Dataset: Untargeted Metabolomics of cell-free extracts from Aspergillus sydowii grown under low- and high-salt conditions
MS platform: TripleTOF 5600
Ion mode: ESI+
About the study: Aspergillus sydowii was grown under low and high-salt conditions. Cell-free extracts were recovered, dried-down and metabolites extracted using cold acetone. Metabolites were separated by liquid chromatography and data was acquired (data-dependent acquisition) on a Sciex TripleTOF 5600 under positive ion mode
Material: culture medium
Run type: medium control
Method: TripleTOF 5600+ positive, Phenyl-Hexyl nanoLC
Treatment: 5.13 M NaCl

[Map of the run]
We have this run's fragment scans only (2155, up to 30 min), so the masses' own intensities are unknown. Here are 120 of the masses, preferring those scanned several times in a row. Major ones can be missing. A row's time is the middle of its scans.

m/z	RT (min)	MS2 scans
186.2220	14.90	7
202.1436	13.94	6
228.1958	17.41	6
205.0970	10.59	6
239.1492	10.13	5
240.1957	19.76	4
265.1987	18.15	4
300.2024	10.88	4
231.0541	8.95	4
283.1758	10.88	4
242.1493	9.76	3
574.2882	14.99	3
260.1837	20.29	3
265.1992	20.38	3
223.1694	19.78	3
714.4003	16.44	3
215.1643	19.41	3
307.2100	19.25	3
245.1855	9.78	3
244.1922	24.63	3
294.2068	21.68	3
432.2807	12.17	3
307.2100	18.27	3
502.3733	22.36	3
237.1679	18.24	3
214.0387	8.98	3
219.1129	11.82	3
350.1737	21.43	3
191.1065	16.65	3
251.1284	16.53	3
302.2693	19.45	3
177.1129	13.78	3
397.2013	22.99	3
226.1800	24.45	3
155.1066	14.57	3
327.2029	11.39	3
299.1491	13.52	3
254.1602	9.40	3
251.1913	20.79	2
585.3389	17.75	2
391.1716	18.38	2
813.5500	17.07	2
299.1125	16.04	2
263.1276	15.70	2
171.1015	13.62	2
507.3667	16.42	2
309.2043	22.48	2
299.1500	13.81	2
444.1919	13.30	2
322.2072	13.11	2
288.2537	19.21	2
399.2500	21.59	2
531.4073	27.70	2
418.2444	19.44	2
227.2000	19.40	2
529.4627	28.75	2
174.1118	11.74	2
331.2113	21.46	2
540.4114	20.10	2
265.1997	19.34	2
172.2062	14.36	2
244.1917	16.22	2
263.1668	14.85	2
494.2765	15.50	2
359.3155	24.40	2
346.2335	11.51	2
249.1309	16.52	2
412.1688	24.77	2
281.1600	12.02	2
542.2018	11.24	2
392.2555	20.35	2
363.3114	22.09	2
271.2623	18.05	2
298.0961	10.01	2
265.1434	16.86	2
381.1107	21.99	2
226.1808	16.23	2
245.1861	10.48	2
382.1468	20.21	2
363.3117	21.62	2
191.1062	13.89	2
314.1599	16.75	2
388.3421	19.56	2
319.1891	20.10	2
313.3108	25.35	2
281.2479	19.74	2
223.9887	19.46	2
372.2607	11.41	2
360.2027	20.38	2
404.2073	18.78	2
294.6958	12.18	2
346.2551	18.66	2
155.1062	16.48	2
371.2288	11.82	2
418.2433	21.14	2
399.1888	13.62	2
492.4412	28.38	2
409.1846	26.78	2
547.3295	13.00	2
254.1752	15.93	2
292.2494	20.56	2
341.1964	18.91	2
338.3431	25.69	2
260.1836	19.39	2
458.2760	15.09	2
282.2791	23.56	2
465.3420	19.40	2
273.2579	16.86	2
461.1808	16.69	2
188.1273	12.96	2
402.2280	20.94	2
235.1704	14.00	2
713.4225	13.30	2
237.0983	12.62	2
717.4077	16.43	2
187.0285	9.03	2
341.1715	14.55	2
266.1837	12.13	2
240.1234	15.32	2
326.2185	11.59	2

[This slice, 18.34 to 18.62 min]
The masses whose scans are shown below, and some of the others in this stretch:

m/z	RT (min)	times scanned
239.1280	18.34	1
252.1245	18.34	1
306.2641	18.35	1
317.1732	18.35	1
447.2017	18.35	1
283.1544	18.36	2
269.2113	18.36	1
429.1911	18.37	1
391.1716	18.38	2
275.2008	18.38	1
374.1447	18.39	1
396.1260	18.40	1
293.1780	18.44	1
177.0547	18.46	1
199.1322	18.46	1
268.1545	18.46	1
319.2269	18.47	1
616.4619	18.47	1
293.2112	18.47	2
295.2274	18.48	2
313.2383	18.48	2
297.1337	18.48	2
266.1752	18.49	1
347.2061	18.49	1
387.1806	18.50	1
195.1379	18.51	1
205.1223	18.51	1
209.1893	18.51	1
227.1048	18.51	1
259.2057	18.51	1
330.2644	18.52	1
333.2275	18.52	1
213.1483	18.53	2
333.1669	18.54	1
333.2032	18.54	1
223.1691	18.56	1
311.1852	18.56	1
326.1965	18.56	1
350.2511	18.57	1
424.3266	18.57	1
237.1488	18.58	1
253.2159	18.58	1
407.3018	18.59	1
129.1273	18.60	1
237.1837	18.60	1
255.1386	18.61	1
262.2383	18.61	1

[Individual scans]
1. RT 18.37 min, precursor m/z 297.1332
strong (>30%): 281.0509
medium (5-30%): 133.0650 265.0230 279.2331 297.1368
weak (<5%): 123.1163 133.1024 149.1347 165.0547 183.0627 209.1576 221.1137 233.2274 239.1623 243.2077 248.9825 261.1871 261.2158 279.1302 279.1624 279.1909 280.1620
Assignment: Likely siloxane background ion.

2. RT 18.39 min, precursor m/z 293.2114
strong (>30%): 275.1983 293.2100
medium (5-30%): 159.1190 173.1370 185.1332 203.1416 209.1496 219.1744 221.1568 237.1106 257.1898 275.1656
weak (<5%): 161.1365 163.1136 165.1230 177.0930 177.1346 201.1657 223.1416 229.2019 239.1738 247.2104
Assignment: Likely formula C18H28O3 ([M+H]+, ion C18H29O3+).

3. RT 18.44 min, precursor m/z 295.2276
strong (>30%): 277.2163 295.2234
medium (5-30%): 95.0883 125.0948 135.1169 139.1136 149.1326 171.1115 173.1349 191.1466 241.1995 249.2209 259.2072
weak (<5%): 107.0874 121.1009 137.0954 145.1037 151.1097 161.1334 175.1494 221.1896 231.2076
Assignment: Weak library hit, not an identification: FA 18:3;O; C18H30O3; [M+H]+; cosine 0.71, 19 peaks. Formula candidates: C18H31O3+, score 0.95. The first would be C18H30O3 as [M+H]+. Assuming C18H31O3+: peaks explained: 277.2163 C18H29O2+, 259.2072 C18H27O+, 249.2209 C17H29O+, 221.1896 C15H25O+, 175.1494 C13H19+, 161.1334 C12H17+, 149.1326 C11H17+, 137.0954 C9H13O+, 135.1169 C10H15+, 121.1009 C9H13+. Losses from the precursor: 2 H2O to 259.2072.

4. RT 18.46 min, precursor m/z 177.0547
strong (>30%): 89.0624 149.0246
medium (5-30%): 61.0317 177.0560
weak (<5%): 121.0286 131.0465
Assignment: Best ion formula, uncertain: C10H9O3+. Much of the strong signal is not assigned to this ion.

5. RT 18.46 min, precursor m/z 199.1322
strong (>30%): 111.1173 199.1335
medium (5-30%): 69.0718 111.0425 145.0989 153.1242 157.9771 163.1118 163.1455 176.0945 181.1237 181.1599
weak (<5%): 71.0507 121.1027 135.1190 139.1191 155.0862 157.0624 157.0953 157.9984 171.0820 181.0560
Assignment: Best ion formula, uncertain: C11H19O3+. The call may need more than this one scan.
Annotated peaks: 111.1173 = C8H15+ loss of C3H4O3; 121.1027 = C9H13+ loss of C2H6O3; 163.1118 = C11H15O+ loss of 2 H2O; 181.1237 = C11H17O2+ loss of H2O; 199.1335 = precursor

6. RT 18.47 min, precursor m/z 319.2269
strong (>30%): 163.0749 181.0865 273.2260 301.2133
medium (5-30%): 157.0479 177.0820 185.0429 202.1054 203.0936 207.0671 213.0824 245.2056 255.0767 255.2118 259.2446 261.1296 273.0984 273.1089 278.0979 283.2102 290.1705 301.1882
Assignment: Likely formula C20H30O3 ([M+H]+, ion C20H31O3+).

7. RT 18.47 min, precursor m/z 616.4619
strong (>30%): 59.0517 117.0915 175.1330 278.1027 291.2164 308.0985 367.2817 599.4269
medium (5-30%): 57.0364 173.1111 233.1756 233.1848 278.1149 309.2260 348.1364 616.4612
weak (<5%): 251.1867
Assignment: Best ion formula, uncertain: C30H66NO11+. This ion alone may not settle the call.

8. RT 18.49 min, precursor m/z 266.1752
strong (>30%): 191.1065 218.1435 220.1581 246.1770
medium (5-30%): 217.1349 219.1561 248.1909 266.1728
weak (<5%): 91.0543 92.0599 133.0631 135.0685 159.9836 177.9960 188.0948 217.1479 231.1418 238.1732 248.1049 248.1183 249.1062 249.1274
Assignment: Best ion formula, uncertain: C15H24NO3+. Much of the strong signal is not assigned to this ion.

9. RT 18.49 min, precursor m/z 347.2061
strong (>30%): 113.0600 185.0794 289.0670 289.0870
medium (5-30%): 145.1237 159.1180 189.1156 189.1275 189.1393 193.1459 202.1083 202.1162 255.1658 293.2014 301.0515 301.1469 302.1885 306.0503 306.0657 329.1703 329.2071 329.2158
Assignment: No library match. No confident formula. Low-mass fragments fit 159.1180 C12H15+, 145.1237 C8H17O2+.

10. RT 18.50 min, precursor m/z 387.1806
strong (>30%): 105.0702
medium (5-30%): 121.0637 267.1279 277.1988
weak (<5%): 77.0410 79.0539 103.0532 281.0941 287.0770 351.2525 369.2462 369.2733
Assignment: Likely formula C22H26O6 ([M+H]+, ion C22H27O6+). This scan alone may not settle the call.
Annotated peaks: 105.0702 = C8H9+
Ranked candidates for C22H26O6 [M+H]+: Cc1ccc(C2OC3COC(c4ccc(C)cc4)OC3C(C(O)CO)O2)cc1 0.24; Cc1cccc(C2OC3COC(c4cccc(C)c4)OC3C(C(O)CO)O2)c1 0.04; Cc1ccc(C2OC3COC(c4ccccc4C)OC3C(C(O)CO)O2)cc1 0.03; Cc1ccccc1C1OC2COC(c3ccccc3C)OC2C(C(O)CO)O1 0.03; none of these 0.66

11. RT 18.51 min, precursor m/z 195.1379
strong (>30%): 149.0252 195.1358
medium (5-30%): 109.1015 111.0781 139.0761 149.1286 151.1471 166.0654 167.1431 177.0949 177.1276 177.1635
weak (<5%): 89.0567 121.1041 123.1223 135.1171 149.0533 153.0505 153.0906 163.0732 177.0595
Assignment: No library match. No confident formula. Losses from the precursor: H2O to 177.1276, CO to 167.1431, C3H6 to 153.0906, C4H8 to 139.0761. Low-mass fragments fit 109.1015 C8H13+.

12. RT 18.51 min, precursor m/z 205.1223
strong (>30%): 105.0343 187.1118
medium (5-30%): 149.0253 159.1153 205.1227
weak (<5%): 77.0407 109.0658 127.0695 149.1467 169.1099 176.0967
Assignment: Tentatively (1-hydroxycyclohexyl)-phenylmethanone, O=C(c1ccccc1)C1(O)CCCCC1 (C13H16O2, [M+H]+). Likely class: Organooxygen compounds.
Annotated peaks: 105.0343 = C7H5O+; 187.1118 = C13H15O+ loss of H2O; 205.1227 = precursor
Ranked candidates for C13H16O2 [M+H]+: (1-hydroxycyclohexyl)-phenylmethanone, O=C(c1ccccc1)C1(O)CCCCC1 0.52; (2-hydroxycyclohexyl)-phenylmethanone, O=C(c1ccccc1)C1CCCCC1O 0.03; none of these 0.45

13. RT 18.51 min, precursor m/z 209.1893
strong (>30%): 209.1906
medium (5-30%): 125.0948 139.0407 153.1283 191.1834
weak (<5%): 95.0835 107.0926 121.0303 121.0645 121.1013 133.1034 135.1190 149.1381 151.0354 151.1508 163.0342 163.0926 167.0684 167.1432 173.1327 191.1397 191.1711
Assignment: Likely formula C14H24O ([M+H]+, ion C14H25O+).

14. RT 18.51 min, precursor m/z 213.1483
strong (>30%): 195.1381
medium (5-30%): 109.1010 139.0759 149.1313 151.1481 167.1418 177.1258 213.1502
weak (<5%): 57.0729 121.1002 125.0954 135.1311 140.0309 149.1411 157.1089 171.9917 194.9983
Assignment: Likely formula C12H20O3 ([M+H]+, ion C12H21O3+).
Annotated peaks: 109.1010 = C8H13+; 139.0759 = C8H11O2+ loss of C4H10O; 151.1481 = C11H19+ loss of CH2O3; 195.1381 = C12H19O2+ loss of H2O; 213.1502 = precursor

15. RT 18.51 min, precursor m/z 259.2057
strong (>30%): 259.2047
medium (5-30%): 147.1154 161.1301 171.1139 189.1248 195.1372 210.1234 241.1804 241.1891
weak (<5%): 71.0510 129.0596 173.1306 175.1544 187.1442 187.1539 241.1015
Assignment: Composition C18H27O+; not identified further. This scan alone may not settle the call.

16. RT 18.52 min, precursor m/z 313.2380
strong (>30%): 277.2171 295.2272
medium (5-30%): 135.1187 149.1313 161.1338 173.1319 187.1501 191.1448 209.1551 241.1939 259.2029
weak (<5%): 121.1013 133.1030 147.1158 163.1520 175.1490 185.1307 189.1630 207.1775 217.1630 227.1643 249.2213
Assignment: Best ion formula, uncertain: C18H33O4+. This scan alone may not settle the call.
Annotated peaks: 161.1338 = C12H17+; 209.1551 = C13H21O2+; 277.2171 = C18H29O2+ loss of 2 H2O; 295.2272 = C18H31O3+ loss of H2O

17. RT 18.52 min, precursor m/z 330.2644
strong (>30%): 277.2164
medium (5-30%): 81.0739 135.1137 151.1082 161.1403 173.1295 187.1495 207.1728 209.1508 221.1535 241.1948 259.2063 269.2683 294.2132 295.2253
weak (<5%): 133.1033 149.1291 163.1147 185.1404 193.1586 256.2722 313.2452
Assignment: Likely formula C18H32O4 ([M+NH4]+, ion C18H36NO4+).
Annotated peaks: 241.1948 = C18H25+; 259.2063 = C18H27O+; 277.2164 = C18H29O2+ loss of 2 H2O + NH3

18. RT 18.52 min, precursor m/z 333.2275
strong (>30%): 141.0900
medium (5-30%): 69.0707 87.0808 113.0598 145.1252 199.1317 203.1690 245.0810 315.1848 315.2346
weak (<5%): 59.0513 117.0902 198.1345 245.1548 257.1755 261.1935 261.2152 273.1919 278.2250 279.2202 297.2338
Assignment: Best ion formula, uncertain: C17H33O6+. This ion alone may not settle the call.

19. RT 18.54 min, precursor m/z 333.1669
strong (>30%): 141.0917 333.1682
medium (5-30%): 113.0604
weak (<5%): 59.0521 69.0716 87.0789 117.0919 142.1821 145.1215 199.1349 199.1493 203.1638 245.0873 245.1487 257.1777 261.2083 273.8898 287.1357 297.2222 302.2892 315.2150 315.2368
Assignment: Best ion formula, uncertain: C17H26NaO5+. This ion alone may not settle the call.
Annotated peaks: 113.0604 = C6H9O2+; 141.0917 = C8H13O2+; 199.1349 = C11H19O3+; 257.1777 = C14H25O4+ loss of C3HNaO; 333.1682 = precursor

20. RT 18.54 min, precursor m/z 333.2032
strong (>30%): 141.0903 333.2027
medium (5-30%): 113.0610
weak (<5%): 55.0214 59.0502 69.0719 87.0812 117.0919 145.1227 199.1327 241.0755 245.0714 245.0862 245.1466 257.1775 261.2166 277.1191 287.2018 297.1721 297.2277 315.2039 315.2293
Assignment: Best ion formula, uncertain: C18H30NaO4+. This ion alone may not settle the call.
Annotated peaks: 87.0812 = C5H11O+; 113.0610 = C6H9O2+; 141.0903 = C6H14NaO2+; 333.2027 = precursor

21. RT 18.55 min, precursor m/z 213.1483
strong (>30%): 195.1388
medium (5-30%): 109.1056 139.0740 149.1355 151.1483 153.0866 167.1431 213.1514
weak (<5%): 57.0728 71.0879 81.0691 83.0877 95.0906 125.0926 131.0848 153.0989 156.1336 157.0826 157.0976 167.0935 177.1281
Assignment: Composition C12H21O3+; not identified further. This ion alone may not settle the call.
Annotated peaks: 151.1483 = C11H19+ loss of CH2O3; 167.1431 = C11H19O+ loss of CH2O2; 195.1388 = C12H19O2+ loss of H2O; 213.1514 = precursor

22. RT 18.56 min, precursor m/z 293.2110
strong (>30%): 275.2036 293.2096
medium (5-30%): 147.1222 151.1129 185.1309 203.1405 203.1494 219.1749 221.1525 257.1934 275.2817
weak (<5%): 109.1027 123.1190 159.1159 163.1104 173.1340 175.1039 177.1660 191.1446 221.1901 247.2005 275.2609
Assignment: Likely formula C18H28O3 ([M+H]+, ion C18H29O3+).
Annotated peaks: 109.1027 = C8H13+; 151.1129 = C10H15O+; 173.1340 = C13H17+; 219.1749 = C15H23O+ loss of C3H6O2; 275.2036 = C18H27O2+ loss of H2O; 293.2096 = precursor

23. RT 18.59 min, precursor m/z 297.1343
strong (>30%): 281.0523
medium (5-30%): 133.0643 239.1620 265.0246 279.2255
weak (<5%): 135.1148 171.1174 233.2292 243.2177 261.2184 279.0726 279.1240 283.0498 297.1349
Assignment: Likely siloxane background ion.

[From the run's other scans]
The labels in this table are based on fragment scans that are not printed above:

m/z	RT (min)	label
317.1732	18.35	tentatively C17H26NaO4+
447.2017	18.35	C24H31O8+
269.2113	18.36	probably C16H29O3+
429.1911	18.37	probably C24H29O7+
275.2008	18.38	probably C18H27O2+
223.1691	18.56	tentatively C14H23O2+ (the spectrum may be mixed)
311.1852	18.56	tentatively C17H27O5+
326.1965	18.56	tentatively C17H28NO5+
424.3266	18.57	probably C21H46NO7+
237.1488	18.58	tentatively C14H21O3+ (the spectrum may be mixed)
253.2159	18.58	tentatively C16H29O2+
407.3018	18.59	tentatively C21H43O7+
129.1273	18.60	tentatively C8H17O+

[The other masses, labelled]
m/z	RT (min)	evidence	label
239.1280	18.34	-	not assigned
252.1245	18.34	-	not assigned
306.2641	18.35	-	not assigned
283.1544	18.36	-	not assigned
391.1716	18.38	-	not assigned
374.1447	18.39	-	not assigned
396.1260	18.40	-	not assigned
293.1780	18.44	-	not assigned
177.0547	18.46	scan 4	tentatively C10H9O3+ (the spectrum may be mixed)
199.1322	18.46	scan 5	tentatively C11H19O3+
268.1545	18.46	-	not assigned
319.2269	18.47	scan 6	probably C20H30O3 [M+H]+
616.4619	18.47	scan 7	tentatively C30H66NO11+
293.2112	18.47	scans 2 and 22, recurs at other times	probably C18H28O3 [M+H]+ (perhaps background, or a peak's tail)
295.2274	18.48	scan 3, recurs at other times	not assigned (perhaps background, or a peak's tail)
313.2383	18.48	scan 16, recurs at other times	tentatively C18H33O4+ (perhaps background, or a peak's tail)
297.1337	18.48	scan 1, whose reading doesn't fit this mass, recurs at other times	not assigned (perhaps background, or a peak's tail)
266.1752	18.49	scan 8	tentatively C15H24NO3+ (the spectrum may be mixed)
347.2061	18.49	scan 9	not assigned
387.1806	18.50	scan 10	probably C22H26O6 [M+H]+
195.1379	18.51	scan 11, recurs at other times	not assigned (perhaps background, or a peak's tail)
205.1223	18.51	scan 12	tentatively (1-hydroxycyclohexyl)-phenylmethanone, C13H16O2 [M+H]+, usually a lab contaminant
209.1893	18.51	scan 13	probably C14H24O [M+H]+
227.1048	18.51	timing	probably [M+Na]+ of the molecule that gives 205.1223 (tentatively (1-hydroxycyclohexyl)-phenylmethanone), usually a lab contaminant
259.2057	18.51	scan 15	probably C18H27O+
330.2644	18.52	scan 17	probably C18H32O4 [M+NH4]+
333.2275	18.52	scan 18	tentatively C17H33O6+
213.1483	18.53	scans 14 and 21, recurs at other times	probably C12H20O3 [M+H]+ (perhaps background, or a peak's tail)
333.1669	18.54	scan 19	tentatively C17H26NaO5+
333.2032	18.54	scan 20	tentatively C18H30NaO4+
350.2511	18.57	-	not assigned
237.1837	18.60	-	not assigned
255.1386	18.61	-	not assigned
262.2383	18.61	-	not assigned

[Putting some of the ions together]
- At 18.51 min, 2 masses probably come from one molecule, tentatively (1-hydroxycyclohexyl)-phenylmethanone (C13H16O2), usually a lab contaminant: 205.1223 [M+H]+ and 227.1048 [M+Na]+.